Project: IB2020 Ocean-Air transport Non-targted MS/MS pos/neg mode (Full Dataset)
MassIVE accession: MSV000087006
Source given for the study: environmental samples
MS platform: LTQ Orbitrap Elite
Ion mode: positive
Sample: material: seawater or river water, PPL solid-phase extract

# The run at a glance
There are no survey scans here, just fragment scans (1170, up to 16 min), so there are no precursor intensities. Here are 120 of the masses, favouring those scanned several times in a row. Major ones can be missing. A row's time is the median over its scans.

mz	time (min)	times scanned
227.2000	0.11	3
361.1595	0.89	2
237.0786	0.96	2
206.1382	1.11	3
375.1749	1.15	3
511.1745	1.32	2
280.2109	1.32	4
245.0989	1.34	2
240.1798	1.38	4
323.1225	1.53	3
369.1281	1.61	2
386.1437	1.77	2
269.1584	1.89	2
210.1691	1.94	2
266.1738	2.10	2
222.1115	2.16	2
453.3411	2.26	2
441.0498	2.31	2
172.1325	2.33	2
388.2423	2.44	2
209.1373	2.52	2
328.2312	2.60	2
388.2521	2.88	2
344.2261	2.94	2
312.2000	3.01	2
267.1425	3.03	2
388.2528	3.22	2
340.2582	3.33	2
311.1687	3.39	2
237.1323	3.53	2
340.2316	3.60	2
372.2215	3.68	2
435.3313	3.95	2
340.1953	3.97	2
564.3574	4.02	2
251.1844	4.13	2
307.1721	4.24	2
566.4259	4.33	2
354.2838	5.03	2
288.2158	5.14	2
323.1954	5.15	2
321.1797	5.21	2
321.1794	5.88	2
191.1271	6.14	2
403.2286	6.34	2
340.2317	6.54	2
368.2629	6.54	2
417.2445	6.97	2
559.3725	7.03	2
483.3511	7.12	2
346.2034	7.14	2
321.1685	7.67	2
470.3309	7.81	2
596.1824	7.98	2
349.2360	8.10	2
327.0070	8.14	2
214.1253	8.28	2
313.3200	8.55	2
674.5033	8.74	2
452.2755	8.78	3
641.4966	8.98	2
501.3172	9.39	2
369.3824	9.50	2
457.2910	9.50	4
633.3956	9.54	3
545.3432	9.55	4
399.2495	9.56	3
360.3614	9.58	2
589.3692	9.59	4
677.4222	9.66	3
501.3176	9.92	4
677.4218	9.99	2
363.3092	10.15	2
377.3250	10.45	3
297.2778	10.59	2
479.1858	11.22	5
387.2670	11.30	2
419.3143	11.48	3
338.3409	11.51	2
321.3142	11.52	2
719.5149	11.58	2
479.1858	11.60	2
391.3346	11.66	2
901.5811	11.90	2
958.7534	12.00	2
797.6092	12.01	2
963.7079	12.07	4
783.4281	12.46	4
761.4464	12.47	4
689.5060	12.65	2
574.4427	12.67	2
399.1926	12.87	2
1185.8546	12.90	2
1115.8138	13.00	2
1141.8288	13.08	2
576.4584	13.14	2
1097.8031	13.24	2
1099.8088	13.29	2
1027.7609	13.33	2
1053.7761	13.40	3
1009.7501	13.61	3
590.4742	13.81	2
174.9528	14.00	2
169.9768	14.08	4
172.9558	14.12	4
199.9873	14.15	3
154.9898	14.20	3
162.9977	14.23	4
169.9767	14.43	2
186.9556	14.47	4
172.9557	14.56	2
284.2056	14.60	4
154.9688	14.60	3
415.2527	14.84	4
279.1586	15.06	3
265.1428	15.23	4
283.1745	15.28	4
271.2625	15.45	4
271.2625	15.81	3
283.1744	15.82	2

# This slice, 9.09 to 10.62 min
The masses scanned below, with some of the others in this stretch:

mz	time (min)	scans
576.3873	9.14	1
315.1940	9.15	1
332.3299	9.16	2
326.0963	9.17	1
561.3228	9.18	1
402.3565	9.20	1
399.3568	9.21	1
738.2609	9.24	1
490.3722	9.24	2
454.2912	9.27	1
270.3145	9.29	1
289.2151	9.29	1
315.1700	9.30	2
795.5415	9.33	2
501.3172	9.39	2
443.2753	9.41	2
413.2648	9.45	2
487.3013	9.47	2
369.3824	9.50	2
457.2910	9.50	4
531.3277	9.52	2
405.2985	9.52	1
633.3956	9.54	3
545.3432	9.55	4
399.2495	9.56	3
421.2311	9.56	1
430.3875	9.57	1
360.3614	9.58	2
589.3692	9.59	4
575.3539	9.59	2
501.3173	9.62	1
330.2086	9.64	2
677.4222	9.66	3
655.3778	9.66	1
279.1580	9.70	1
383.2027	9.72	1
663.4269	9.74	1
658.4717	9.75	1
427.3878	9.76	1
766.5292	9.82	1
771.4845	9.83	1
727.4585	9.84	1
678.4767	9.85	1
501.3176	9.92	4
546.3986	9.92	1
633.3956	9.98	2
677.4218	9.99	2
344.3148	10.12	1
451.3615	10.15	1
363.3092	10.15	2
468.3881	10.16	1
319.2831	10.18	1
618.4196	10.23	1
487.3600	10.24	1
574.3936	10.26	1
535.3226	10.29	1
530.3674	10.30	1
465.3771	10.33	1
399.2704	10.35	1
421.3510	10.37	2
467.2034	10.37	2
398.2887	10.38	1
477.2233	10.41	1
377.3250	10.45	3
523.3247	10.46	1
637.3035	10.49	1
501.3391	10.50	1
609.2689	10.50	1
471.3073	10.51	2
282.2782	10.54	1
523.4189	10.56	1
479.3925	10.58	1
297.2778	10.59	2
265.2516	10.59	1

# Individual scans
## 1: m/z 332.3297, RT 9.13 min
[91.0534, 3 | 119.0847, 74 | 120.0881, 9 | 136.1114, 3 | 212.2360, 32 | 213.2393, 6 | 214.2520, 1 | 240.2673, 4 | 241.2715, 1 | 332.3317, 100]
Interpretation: Ranked ion formulas (unconfirmed): C23H42N+, score 0.89. If C23H42N+: assigned product ions: 240.2673 C16H34N+, 212.2360 C14H30N+, 136.1114 C9H14N+, 119.0847 C9H11+, 91.0534 C7H7+.

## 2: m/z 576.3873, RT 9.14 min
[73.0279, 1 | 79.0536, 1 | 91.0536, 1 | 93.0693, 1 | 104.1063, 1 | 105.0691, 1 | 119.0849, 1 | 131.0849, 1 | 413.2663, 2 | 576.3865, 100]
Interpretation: Best ion formula, uncertain: C33H54NO7+.
Peaks:
  m/z 576.3865 C33H54NO7+ (precursor)
  m/z 413.2663 C26H37O4+ loss of C7H17NO3
  m/z 131.0849 C10H11+
  m/z 119.0849 C9H11+
  m/z 105.0691 C8H9+
  m/z 104.1063 C5H14NO+
  m/z 93.0693 C7H9+
  m/z 91.0536 C7H7+
  m/z 79.0536 C6H7+
  m/z 73.0279 C3H5O2+

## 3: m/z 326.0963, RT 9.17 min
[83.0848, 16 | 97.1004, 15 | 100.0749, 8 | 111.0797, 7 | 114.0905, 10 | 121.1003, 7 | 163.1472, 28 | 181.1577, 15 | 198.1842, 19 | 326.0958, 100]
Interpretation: Small ions: 121.1003 C9H13+, 114.0905 C6H12NO+, 111.0797 C7H11O+, 100.0749 C5H10NO+, 97.1004 C7H13+, 83.0848 C6H11+.

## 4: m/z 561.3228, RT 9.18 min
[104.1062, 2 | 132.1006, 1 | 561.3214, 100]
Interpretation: Best ion formula, uncertain: C26H50NaO11+. Another ion of the same compound would help confirm this.

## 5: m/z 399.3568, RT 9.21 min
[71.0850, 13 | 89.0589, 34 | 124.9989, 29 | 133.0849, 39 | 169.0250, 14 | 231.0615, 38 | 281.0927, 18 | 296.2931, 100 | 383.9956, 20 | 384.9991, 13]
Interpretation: Ion C23H47N2O3+, likely [M+H]+ of C23H46N2O3; structure open.
Peaks:
  m/z 296.2931 C19H38NO+ loss of C4H9NO2
  m/z 71.0850 C5H11+
Structure candidates for C23H46N2O3 [M+H]+, most likely first:
  0.49 pendecamaine, CCCCCCCCCCCCCCCC(=O)NCCC[N+](C)(C)CC(=O)[O-]
  0.51 none of these

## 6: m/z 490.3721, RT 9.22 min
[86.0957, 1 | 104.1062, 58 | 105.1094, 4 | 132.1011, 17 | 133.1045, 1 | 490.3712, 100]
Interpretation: [M+H]+ of C26H51NO7; probably LDGCC 16:0, CCCCCCCCCCCCCCCC(=O)OCC(O)COC(OCC[N+](C)(C)C)C(=O)[O-] or a near isomer.
Peaks:
  m/z 490.3712 C26H52NO7+ (precursor)
  m/z 132.1011 C6H14NO2+
  m/z 104.1062 C5H14NO+

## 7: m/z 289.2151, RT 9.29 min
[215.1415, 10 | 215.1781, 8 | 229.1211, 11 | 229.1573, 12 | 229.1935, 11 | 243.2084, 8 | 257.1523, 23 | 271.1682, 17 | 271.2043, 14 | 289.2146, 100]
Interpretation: Ion formula C19H29O2+; adduct and structure open.
Peaks:
  m/z 289.2146 C19H29O2+ (precursor)
  m/z 271.2043 C19H27O+ loss of H2O
  m/z 243.2084 C18H27+ loss of CH2O2
  m/z 229.1935 C17H25+ loss of C2H4O2
  m/z 229.1573 C16H21O+ loss of C3H8O
  m/z 215.1781 C16H23+ loss of C3H6O2
  m/z 215.1415 C15H19O+ loss of C4H10O

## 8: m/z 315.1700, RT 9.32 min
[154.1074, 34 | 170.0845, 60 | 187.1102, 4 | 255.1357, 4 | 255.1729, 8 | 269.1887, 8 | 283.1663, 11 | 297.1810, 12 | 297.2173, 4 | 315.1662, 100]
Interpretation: Likely calcium adduct ion: CaC14H29NO4+.

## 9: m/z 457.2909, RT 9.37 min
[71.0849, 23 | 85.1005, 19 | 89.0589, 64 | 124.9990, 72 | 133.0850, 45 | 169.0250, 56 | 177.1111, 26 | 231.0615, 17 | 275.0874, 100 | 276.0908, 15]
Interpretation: Tentatively CCCCCCCCCCCCCOCCOCCOCCOCCOP(=O)(O)O or a related isomer (C21H45O8P, [M+H]+).
Peaks:
  m/z 275.0874 C8H20O8P+ loss of C13H26
  m/z 231.0615 C6H16O7P+
  m/z 177.1111 C8H17O4+
  m/z 169.0250 C4H10O5P+
  m/z 133.0850 C6H13O3+
  m/z 124.9990 C2H6O4P+
  m/z 89.0589 C4H9O2+
  m/z 85.1005 C6H13+
  m/z 71.0849 C5H11+
Structure candidates for C21H45O8P [M+H]+, most likely first:
  0.32 CCCCCCCCCCCCCOCCOCCOCCOCCOP(=O)(O)O
  0.03 CC(C)CCCCCCCCCCOCCOCCOCCOCCOP(=O)(O)O (in silico)
  0.65 none of these

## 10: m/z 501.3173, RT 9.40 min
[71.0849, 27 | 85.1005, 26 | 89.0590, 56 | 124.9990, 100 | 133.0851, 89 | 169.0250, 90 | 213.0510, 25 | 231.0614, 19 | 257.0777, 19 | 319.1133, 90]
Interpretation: Small ions: 133.0851 C6H13O3+, 89.0590 C4H9O2+, 85.1005 C6H13+, 71.0849 C5H11+. Often a marker: 133.0851 (polyethylene glycol unit), 89.0590 (polyethylene glycol unit); isomers are possible. Ranked ion formulas (unconfirmed): C23H50O9P+, score 0.28; C28H46NaO6+, score 0.10.

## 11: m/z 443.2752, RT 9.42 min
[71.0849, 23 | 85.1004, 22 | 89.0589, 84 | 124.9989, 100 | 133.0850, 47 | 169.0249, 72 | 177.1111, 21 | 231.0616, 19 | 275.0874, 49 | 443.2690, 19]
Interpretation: Tentatively CCCCCCCCCCCCOCCOCCOCCOCCOP(=O)(O)O or a related isomer (C20H43O8P, [M+H]+).
Peaks:
  m/z 443.2690 C20H44O8P+ (precursor)
  m/z 275.0874 C8H20O8P+ loss of C12H24
  m/z 231.0616 C6H16O7P+
  m/z 177.1111 C8H17O4+
  m/z 169.0249 C4H10O5P+
  m/z 133.0850 C6H13O3+
  m/z 124.9989 C2H6O4P+
  m/z 89.0589 C4H9O2+
  m/z 85.1004 C6H13+
  m/z 71.0849 C5H11+

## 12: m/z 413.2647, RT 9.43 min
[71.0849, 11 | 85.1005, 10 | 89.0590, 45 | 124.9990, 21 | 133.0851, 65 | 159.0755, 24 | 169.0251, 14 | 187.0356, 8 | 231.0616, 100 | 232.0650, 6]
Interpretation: Tentatively 2-[2-(2-tridecoxyethoxy)ethoxy]ethyl dihydrogen phosphate, CCCCCCCCCCCCCOCCOCCOCCOP(=O)(O)O or a related isomer (C19H41O7P, [M+H]+).
Peaks:
  m/z 231.0616 C6H16O7P+ loss of C13H26
  m/z 187.0356 C4H12O6P+
  m/z 169.0251 C4H10O5P+
  m/z 133.0851 C6H13O3+
  m/z 124.9990 C2H6O4P+
  m/z 89.0590 C4H9O2+
  m/z 85.1005 C6H13+
  m/z 71.0849 C5H11+
Structure candidates for C19H41O7P [M+H]+, most likely first:
  0.37 2-[2-(2-tridecoxyethoxy)ethoxy]ethyl dihydrogen phosphate, CCCCCCCCCCCCCOCCOCCOCCOP(=O)(O)O
  0.23 CC(C)CCCCCCCCCCOCCOCCOCCOP(=O)(O)O
  0.03 CCCCCCCCCCCCCOP(=O)(O)OCCOCCOCCO
  0.37 none of these

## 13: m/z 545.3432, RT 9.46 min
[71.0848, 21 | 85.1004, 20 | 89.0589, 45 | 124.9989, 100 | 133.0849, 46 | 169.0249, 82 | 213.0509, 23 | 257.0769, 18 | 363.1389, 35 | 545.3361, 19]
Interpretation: Tentatively CCCCCCCCCCCCCOCCOCCOCCOCCOCCOCCOP(=O)(O)O or a related isomer (C25H53O10P, [M+H]+).
Peaks:
  m/z 545.3361 C25H54O10P+ (precursor)
  m/z 363.1389 C12H28O10P+ loss of C13H26
  m/z 257.0769 C8H18O7P+
  m/z 213.0509 C6H14O6P+
  m/z 169.0249 C4H10O5P+
  m/z 133.0849 C6H13O3+
  m/z 124.9989 C2H6O4P+
  m/z 89.0589 C4H9O2+
  m/z 85.1004 C6H13+
  m/z 71.0848 C5H11+
Structure candidates for C25H53O10P [M+H]+, most likely first:
  0.18 CCCCCCCCCCCCCOCCOCCOCCOCCOCCOCCOP(=O)(O)O
  0.08 CC(C)CCCCCCCCCCOCCOCCOCCOCCOCCOCCOP(=O)(O)O
  0.74 none of these

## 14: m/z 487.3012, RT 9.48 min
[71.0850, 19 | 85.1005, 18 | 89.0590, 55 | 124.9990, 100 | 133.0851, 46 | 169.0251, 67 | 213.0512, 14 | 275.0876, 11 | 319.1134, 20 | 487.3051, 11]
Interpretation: Tentatively CCCCCCCCCCCCOCCOCCOCCOCCOCCOP(=O)(O)O or a related isomer (C22H47O9P, [M+H]+).
Peaks:
  m/z 487.3051 C22H48O9P+ (precursor)
  m/z 319.1134 C10H24O9P+ loss of C12H24
  m/z 275.0876 C8H20O8P+
  m/z 213.0512 C6H14O6P+
  m/z 169.0251 C4H10O5P+
  m/z 133.0851 C6H13O3+
  m/z 124.9990 C2H6O4P+
  m/z 89.0590 C4H9O2+
  m/z 85.1005 C6H13+
  m/z 71.0850 C5H11+

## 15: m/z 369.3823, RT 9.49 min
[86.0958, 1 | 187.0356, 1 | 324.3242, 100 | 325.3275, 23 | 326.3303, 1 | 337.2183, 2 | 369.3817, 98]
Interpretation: [M+H]+ of C23H48N2O; probably Stearamidopropyl dimethylamine, CCCCCCCCCCCCCCCCCC(=O)NCCCN(C)C or a near isomer.
Peaks:
  m/z 369.3817 C23H49N2O+ (precursor)
  m/z 324.3242 C21H42NO+ loss of C2H7N

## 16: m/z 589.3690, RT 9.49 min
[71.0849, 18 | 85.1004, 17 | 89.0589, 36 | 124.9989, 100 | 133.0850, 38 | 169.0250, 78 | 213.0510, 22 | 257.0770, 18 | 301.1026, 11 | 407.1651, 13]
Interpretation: Ion C27H58O11P+, likely [M+H]+ of C27H57O11P; structure open.
Peaks:
  m/z 407.1651 C14H32O11P+ loss of C13H26
  m/z 301.1026 C10H22O8P+
  m/z 257.0770 C8H18O7P+
  m/z 213.0510 C6H14O6P+
  m/z 169.0250 C4H10O5P+
  m/z 133.0850 C6H13O3+
  m/z 124.9989 C2H6O4P+
  m/z 89.0589 C4H9O2+
  m/z 85.1004 C6H13+
  m/z 71.0849 C5H11+
Structure candidates for C27H57O11P [M+H]+, most likely first:
  0.06 CCCCCCCCCCCCCOCCOCCOCCOCCOCCOCCOCCOP(=O)(O)O (in silico)
  0.04 CC(C)CCCCCCCCCCOCCOCCOCCOCCOCCOCCOCCOP(=O)(O)O (in silico)
  0.90 none of these

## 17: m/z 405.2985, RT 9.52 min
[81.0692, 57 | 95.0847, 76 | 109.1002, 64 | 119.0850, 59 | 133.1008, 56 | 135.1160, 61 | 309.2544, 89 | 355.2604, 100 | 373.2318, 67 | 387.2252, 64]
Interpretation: Ion C25H41O4+, likely [M+H]+ of C25H40O4; structure open.
Peaks:
  m/z 355.2604 C24H35O2+
  m/z 309.2544 C23H33+
  m/z 135.1160 C10H15+
  m/z 133.1008 C10H13+
  m/z 119.0850 C9H11+
  m/z 109.1002 C8H13+
  m/z 95.0847 C7H11+
  m/z 81.0692 C6H9+
Structure candidates for C25H40O4 [M+H]+, most likely first:
  0.04 COC1CCC2(C)C(CCC3C2CC(=O)C2(C)C(C(C)CCC(=O)O)CCC32)C1
  0.04 methyl (3alpha)-3-hydroxy-12-oxocholan-24-oate, COC(=O)CCC(C)C1CCC2C3CCC4CC(O)CCC4(C)C3CC(=O)C12C
  0.04 COC(=O)C1=CCC2C3(C)CCC4C(C)(C)CCCC4(C)C3CC(O)C2(C)C1O
  0.03 CC(CCC(=O)O)C1CCC2C3CCC4CC(OC=O)CCC4(C)C3CCC12C
  0.85 none of these

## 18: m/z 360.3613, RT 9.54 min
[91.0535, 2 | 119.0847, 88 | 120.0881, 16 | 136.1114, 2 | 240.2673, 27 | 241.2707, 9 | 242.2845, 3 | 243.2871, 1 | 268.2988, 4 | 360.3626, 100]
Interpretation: Ranked ion formulas (unconfirmed): C25H46N+, score 0.87. If C25H46N+: assigned ions: 268.2988 C18H38N+, 240.2673 C16H34N+, 119.0847 C9H11+.

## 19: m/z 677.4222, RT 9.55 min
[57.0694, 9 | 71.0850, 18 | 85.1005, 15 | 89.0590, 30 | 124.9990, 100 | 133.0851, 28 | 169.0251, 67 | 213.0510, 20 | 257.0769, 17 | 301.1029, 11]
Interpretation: Tentatively CCCCCCCCCCCCCOCCOCCOCCOCCOCCOCCOCCOCCOCCOP(=O)(O)O or a related isomer (C31H65O13P, [M+H]+).
Peaks:
  m/z 301.1029 C10H22O8P+
  m/z 257.0769 C8H18O7P+
  m/z 213.0510 C6H14O6P+
  m/z 169.0251 C4H10O5P+
  m/z 133.0851 C6H13O3+
  m/z 124.9990 C2H6O4P+
  m/z 89.0590 C4H9O2+
  m/z 85.1005 C6H13+
  m/z 71.0850 C5H11+
  m/z 57.0694 C4H9+

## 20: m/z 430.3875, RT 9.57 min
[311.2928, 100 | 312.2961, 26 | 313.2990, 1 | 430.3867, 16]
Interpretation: Tentatively bis(2-hydroxyethyl)-methyl-(2-octadecanoyloxyethyl)azanium, CCCCCCCCCCCCCCCCCC(=O)OCC[N+](C)(CCO)CCO or a related isomer (C25H52NO4, [M]+).
Peaks:
  m/z 430.3867 C25H52NO4+ (precursor)
  m/z 311.2928 C20H39O2+ loss of C5H13NO2

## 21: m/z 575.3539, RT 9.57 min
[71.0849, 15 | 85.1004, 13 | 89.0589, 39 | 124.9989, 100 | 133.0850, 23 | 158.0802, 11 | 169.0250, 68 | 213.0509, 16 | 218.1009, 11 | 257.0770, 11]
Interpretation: Small ions: 158.0802 C7H12NO3+, 133.0850 C6H13O3+, 89.0589 C4H9O2+, 85.1004 C6H13+, 71.0849 C5H11+. Often a marker: 133.0850 (polyethylene glycol unit), 89.0589 (polyethylene glycol unit); isomers are possible.

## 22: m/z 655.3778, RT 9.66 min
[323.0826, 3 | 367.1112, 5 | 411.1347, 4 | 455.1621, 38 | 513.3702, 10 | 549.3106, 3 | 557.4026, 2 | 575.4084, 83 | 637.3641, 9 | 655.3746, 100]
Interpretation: Neutral losses: H2O to 637.3641, HPO3 to 575.4084.

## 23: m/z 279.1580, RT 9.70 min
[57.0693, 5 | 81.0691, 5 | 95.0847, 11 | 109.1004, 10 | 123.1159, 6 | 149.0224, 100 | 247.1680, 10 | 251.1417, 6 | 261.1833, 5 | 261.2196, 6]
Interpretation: Ion C16H23O4+, likely [M+H]+ of C16H22O4; structure open.
Peaks:
  m/z 149.0224 C8H5O3+ loss of C8H18O
  m/z 123.1159 C9H15+ loss of C7H8O4
  m/z 109.1004 C8H13+ loss of C8H10O4
  m/z 95.0847 C7H11+ loss of C9H12O4
  m/z 81.0691 C6H9+ loss of C10H14O4
  m/z 57.0693 C4H9+

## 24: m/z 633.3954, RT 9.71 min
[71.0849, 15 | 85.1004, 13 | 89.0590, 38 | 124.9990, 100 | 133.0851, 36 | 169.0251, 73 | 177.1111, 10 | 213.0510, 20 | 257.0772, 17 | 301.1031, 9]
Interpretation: Small ions: 133.0851 C6H13O3+, 89.0590 C4H9O2+, 85.1004 C6H13+, 71.0849 C5H11+. Often a marker: 133.0851 (polyethylene glycol unit), 89.0590 (polyethylene glycol unit); isomers are possible. Ranked ion formulas (unconfirmed): C34H58NaO9+, score 0.24.

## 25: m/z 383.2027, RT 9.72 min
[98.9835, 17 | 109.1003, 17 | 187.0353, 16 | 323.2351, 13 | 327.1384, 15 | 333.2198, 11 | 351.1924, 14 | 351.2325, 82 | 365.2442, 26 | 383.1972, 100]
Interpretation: Neutral losses: C4H8 to 327.1384. Small ions: 109.1003 C8H13+.

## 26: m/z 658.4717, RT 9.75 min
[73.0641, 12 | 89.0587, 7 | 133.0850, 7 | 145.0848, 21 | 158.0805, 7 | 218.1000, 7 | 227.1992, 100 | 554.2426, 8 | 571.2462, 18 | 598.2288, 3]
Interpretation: [M+NH4]+ of C32H64O12; probably CCCCCCCCCCCC(=O)OCCOCCOCCOCCOCCOCCOCCOCCOCCOCCO or a near isomer.
Peaks:
  m/z 227.1992 C14H27O2+
  m/z 218.1000 C9H16NO5+
  m/z 158.0805 C7H12NO3+
  m/z 145.0848 C7H13O3+
  m/z 133.0850 C6H13O3+
  m/z 89.0587 C4H9O2+
  m/z 73.0641 C4H9O+

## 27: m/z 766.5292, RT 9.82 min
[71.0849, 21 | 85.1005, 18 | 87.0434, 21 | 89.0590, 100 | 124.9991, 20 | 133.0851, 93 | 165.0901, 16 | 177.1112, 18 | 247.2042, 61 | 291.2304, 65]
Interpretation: Tentatively CCCCCCCCCc1ccc(OCCOCCOCCOCCOCCOCCOCCOCCOCCOCCOCCOCCO)cc1 or a related isomer (C39H72O13, [M+NH4]+).
Peaks:
  m/z 291.2304 C19H31O2+
  m/z 247.2042 C17H27O+
  m/z 177.1112 C8H17O4+
  m/z 165.0901 C10H13O2+
  m/z 133.0851 C6H13O3+
  m/z 89.0590 C4H9O2+
  m/z 87.0434 C4H7O2+
  m/z 85.1005 C6H13+
  m/z 71.0849 C5H11+
Structure candidates for C39H72O13 [M+NH4]+, most likely first:
  0.33 CCCCCCCCCc1ccc(OCCOCCOCCOCCOCCOCCOCCOCCOCCOCCOCCOCCO)cc1
  0.04 CCCCCCC(C)(C)c1ccc(OCCOCCOCCOCCOCCOCCOCCOCCOCCOCCOCCOCCO)cc1
  0.63 none of these

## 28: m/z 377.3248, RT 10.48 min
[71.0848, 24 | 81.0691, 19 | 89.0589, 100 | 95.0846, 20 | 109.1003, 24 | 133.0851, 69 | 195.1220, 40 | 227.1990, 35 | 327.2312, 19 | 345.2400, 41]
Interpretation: Ion C21H45O5+, likely [M+H]+ of C21H44O5; structure open.
Peaks:
  m/z 195.1220 C8H19O5+ loss of C13H26
  m/z 109.1003 C8H13+
  m/z 95.0846 C7H11+
  m/z 81.0691 C6H9+
  m/z 71.0848 C5H11+
Structure candidates for C21H44O5 [M+H]+, most likely first:
  0.38 2-[2-[2-(2-tridecoxyethoxy)ethoxy]ethoxy]ethanol, CCCCCCCCCCCCCOCCOCCOCCOCCO
  0.62 none of these

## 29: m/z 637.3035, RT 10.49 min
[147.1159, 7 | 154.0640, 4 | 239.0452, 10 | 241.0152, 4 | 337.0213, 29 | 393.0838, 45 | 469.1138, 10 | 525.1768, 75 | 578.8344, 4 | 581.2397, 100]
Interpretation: Tentatively CC(C)(C)c1ccc(OP2(=O)OCC3(CO2)COP(=O)(Oc2ccc(C(C)(C)C)cc2C(C)(C)C)OC3)c(C(C)(C)C)c1 (C33H50O8P2, [M+H]+). This scan alone may not settle the call.
Peaks:
  m/z 581.2397 C29H43O8P2+ loss of C4H8
  m/z 525.1768 C25H35O8P2+ loss of C8H16
  m/z 469.1138 C21H27O8P2+ loss of C12H24
  m/z 393.0838 C15H23O8P2+
  m/z 337.0213 C11H15O8P2+
  m/z 239.0452 C11H12O4P+
  m/z 147.1159 C11H15+
Structure candidates for C33H50O8P2 [M+H]+, most likely first:
  0.60 CC(C)(C)c1ccc(OP2(=O)OCC3(CO2)COP(=O)(Oc2ccc(C(C)(C)C)cc2C(C)(C)C)OC3)c(C(C)(C)C)c1
  0.40 none of these

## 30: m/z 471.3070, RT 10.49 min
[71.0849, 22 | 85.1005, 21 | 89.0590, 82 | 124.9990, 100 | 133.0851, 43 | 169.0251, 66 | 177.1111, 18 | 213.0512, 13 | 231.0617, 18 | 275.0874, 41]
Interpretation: [M+H]+ of C22H47O8P; probably CCCCCCCCCCCCCCOCCOCCOCCOCCOP(=O)(O)O or a near isomer.
Peaks:
  m/z 275.0874 C8H20O8P+ loss of C14H28
  m/z 231.0617 C6H16O7P+
  m/z 213.0512 C6H14O6P+
  m/z 177.1111 C8H17O4+
  m/z 169.0251 C4H10O5P+
  m/z 133.0851 C6H13O3+
  m/z 124.9990 C2H6O4P+
  m/z 89.0590 C4H9O2+
  m/z 85.1005 C6H13+
  m/z 71.0849 C5H11+

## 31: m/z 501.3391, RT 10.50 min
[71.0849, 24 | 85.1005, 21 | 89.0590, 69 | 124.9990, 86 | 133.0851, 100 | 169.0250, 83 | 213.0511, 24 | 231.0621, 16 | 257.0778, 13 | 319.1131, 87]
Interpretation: Small ions: 133.0851 C6H13O3+, 89.0590 C4H9O2+, 85.1005 C6H13+, 71.0849 C5H11+. Often a marker: 133.0851 (polyethylene glycol unit), 89.0590 (polyethylene glycol unit); isomers are possible.

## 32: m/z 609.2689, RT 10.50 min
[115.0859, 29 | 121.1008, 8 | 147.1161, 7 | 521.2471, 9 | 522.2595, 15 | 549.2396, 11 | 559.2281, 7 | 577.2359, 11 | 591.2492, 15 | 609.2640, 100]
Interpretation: Best ion formula, uncertain: C35H37N4O6+.
Peaks:
  m/z 609.2640 C35H37N4O6+ (precursor)
  m/z 559.2281 C34H31N4O4+
  m/z 522.2595 C34H36NO4+ loss of CHN3O2
  m/z 147.1161 C11H15+
  m/z 121.1008 C9H13+
  m/z 115.0859 C5H11N2O+

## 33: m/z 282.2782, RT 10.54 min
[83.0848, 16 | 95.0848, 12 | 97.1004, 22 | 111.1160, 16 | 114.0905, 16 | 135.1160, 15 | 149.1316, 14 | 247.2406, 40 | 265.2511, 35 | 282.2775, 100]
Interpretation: Tentatively the lipid FA 18:1 amide (C18H35NO, [M+H]+).
Peaks:
  m/z 282.2775 C18H36NO+ (precursor)
  m/z 265.2511 C18H33O+ loss of NH3
  m/z 247.2406 C18H31+ loss of H2O + NH3
  m/z 149.1316 C11H17+
  m/z 135.1160 C10H15+
  m/z 114.0905 C6H12NO+ loss of C12H24
  m/z 111.1160 C8H15+ loss of C10H21NO
  m/z 97.1004 C7H13+ loss of C11H23NO
  m/z 95.0848 C7H11+ loss of C11H25NO
  m/z 83.0848 C6H11+ loss of C12H25NO

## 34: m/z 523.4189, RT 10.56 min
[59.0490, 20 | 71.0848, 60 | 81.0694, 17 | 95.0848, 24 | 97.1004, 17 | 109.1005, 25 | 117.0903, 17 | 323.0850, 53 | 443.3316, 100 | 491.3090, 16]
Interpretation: Ion C28H59O8+, likely [M+H]+ of C28H58O8; structure open. Likely class: Organooxygen compounds. This scan alone may not settle the call.
Peaks:
  m/z 117.0903 C6H13O2+
  m/z 109.1005 C8H13+
  m/z 97.1004 C7H13+
  m/z 95.0848 C7H11+
  m/z 81.0694 C6H9+
  m/z 71.0848 C5H11+
  m/z 59.0490 C3H7O+
Structure candidates for C28H58O8 [M+H]+, most likely first:
  0.43 CCCCCCCCCCCCCCOCCOCCOCCOCCOCCOCCOCCO
  0.57 none of these

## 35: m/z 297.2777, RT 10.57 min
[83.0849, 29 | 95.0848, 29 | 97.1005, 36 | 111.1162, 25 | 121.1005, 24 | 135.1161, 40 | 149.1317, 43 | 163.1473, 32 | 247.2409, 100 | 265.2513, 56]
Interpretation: Ion C19H37O2+, likely [M+H]+ of C19H36O2; structure open.
Peaks:
  m/z 265.2513 C18H33O+ loss of CH4O
  m/z 247.2409 C18H31+
  m/z 163.1473 C12H19+
  m/z 149.1317 C11H17+
  m/z 135.1161 C10H15+
  m/z 121.1005 C9H13+
  m/z 111.1162 C8H15+ loss of C11H22O2
  m/z 97.1005 C7H13+
  m/z 95.0848 C7H11+
  m/z 83.0849 C6H11+

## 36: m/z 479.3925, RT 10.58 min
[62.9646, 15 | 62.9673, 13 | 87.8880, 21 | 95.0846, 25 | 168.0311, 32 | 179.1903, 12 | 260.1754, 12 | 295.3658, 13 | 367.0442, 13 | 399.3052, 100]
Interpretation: Ion formula C26H55O7+; adduct and structure open. This scan alone may not settle the call.

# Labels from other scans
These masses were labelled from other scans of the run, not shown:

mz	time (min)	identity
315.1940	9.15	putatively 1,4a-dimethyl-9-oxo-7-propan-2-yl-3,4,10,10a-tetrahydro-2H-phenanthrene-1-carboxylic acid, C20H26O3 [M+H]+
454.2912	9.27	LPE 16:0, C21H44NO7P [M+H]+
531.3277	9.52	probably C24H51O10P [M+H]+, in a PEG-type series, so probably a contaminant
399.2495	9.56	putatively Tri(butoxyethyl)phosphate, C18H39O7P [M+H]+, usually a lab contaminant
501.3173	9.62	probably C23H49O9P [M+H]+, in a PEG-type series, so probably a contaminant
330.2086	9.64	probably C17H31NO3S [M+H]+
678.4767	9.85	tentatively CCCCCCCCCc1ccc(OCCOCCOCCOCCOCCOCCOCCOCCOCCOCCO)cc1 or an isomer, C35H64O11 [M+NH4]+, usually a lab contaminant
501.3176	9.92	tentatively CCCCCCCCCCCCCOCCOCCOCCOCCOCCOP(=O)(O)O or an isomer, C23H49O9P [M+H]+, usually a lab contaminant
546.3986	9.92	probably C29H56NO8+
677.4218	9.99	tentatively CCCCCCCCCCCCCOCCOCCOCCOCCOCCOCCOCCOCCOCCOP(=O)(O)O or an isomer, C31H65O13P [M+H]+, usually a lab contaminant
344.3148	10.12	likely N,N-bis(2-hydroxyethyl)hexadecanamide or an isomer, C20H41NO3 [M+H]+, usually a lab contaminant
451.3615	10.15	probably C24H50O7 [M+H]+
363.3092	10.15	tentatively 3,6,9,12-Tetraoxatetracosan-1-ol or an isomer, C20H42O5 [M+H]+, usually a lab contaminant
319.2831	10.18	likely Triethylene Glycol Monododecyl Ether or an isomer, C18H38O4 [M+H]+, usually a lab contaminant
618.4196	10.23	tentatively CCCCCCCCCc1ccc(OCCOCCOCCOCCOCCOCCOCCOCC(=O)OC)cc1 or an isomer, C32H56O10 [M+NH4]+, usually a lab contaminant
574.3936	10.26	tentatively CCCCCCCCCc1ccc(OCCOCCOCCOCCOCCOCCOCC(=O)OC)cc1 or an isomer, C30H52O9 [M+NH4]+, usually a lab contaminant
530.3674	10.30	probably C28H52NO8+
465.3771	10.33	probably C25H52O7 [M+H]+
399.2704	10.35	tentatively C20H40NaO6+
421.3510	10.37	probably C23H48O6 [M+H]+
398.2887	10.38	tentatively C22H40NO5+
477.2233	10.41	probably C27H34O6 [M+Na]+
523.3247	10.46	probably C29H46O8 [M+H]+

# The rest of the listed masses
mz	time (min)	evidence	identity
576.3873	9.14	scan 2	tentatively C33H54NO7+
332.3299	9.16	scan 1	unknown
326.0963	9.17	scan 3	unknown
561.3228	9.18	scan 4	tentatively C26H50NaO11+
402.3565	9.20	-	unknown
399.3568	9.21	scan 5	probably C23H46N2O3 [M+H]+
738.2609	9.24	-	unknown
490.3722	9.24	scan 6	likely LDGCC 16:0 or an isomer, C26H51NO7 [M+H]+
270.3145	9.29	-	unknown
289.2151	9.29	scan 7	C19H29O2+
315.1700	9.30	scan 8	probably a calcium adduct ion
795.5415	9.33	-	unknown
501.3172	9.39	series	probably a PEG-type polymer or detergent, one of a series 44.026 Da apart in neutral mass
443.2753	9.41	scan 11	tentatively CCCCCCCCCCCCOCCOCCOCCOCCOP(=O)(O)O or an isomer, C20H43O8P [M+H]+, usually a lab contaminant
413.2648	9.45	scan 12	tentatively 2-[2-(2-tridecoxyethoxy)ethoxy]ethyl dihydrogen phosphate or an isomer, C19H41O7P [M+H]+, usually a lab contaminant
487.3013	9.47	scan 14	tentatively CCCCCCCCCCCCOCCOCCOCCOCCOCCOP(=O)(O)O or an isomer, C22H47O9P [M+H]+, usually a lab contaminant
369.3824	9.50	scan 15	likely Stearamidopropyl dimethylamine or an isomer, C23H48N2O [M+H]+, usually a lab contaminant
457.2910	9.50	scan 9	tentatively CCCCCCCCCCCCCOCCOCCOCCOCCOP(=O)(O)O or an isomer, C21H45O8P [M+H]+, usually a lab contaminant
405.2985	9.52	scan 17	probably C25H40O4 [M+H]+
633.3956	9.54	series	probably a PEG-type polymer or detergent, one of a series 44.026 Da apart in neutral mass
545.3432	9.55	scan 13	tentatively CCCCCCCCCCCCCOCCOCCOCCOCCOCCOCCOP(=O)(O)O or an isomer, C25H53O10P [M+H]+, usually a lab contaminant
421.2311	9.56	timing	probably [M+Na]+ of the molecule that gives 399.2495 (putatively Tri(butoxyethyl)phosphate), usually a lab contaminant
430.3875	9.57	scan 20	tentatively bis(2-hydroxyethyl)-methyl-(2-octadecanoyloxyethyl)azanium or an isomer, C25H52NO4 [M]+, usually a lab contaminant
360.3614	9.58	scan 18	unknown
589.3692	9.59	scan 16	probably C27H57O11P [M+H]+, in a PEG-type series, so probably a contaminant
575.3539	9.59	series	probably a PEG-type polymer or detergent, one of a series 44.026 Da apart in neutral mass
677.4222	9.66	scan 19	tentatively CCCCCCCCCCCCCOCCOCCOCCOCCOCCOCCOCCOCCOCCOP(=O)(O)O or an isomer, C31H65O13P [M+H]+, usually a lab contaminant
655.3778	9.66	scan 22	unknown
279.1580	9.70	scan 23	probably C16H22O4 [M+H]+
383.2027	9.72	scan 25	unknown
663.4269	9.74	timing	probably [M+Na]+ of the molecule that gives 658.4717 (C32H64O12), usually a lab contaminant
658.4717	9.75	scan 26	likely CCCCCCCCCCCC(=O)OCCOCCOCCOCCOCCOCCOCCOCCOCCOCCO or an isomer, C32H64O12 [M+NH4]+, usually a lab contaminant
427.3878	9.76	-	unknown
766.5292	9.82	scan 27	tentatively CCCCCCCCCc1ccc(OCCOCCOCCOCCOCCOCCOCCOCCOCCOCCOCCOCCO)cc1 or an isomer, C39H72O13 [M+NH4]+, usually a lab contaminant
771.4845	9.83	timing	probably [M+Na]+ of the molecule that gives 766.5292 (C39H72O13), usually a lab contaminant
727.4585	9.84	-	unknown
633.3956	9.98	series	probably a PEG-type polymer or detergent, one of a series 44.026 Da apart in neutral mass
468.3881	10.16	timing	probably [M+NH4]+ of the molecule that gives 451.3615 (C24H50O7)
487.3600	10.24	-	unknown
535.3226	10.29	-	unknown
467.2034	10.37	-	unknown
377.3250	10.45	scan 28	probably C21H44O5 [M+H]+
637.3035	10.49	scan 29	tentatively CC(C)(C)c1ccc(OP2(=O)OCC3(CO2)COP(=O)(Oc2ccc(C(C)(C)C)cc2C(C)(C)C)OC3)c(C(C)(C)C)c1, C33H50O8P2 [M+H]+, usually a lab contaminant
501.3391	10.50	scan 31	unknown
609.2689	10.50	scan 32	tentatively C35H37N4O6+
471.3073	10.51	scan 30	likely CCCCCCCCCCCCCCOCCOCCOCCOCCOP(=O)(O)O or an isomer, C22H47O8P [M+H]+, usually a lab contaminant
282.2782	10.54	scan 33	tentatively FA 18:1 amide, C18H35NO [M+H]+, usually a lab contaminant
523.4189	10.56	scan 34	probably C28H58O8 [M+H]+
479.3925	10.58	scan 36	probably C26H55O7+
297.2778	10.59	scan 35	probably C19H36O2 [M+H]+
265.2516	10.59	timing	probably [M+H-NH3]+ of the molecule that gives 282.2782 (tentatively FA 18:1 amide), usually a lab contaminant

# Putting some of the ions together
- At 9.56 min, 2 masses probably come from one molecule, putatively Tri(butoxyethyl)phosphate (C18H39O7P), usually a lab contaminant: 399.2495 [M+H]+ and 421.2311 [M+Na]+.
- At 9.75 min, 2 masses probably come from one molecule, likely CCCCCCCCCCCC(=O)OCCOCCOCCOCCOCCOCCOCCOCCOCCOCCO or an isomer (C32H64O12), usually a lab contaminant: 658.4717 [M+NH4]+ and 663.4269 [M+Na]+.
- At 9.82 min, 2 masses probably come from one molecule, tentatively CCCCCCCCCc1ccc(OCCOCCOCCOCCOCCOCCOCCOCCOCCOCCOCCOCCO)cc1 or an isomer (C39H72O13), usually a lab contaminant: 766.5292 [M+NH4]+ and 771.4845 [M+Na]+.
- At 10.15 min, 2 masses probably come from one molecule, C24H50O7: 451.3615 [M+H]+ and 468.3881 [M+NH4]+.
- At 10.54 min, 2 masses probably come from one molecule, tentatively FA 18:1 amide (C18H35NO), usually a lab contaminant: 282.2782 [M+H]+ and 265.2516 [M+H-NH3]+.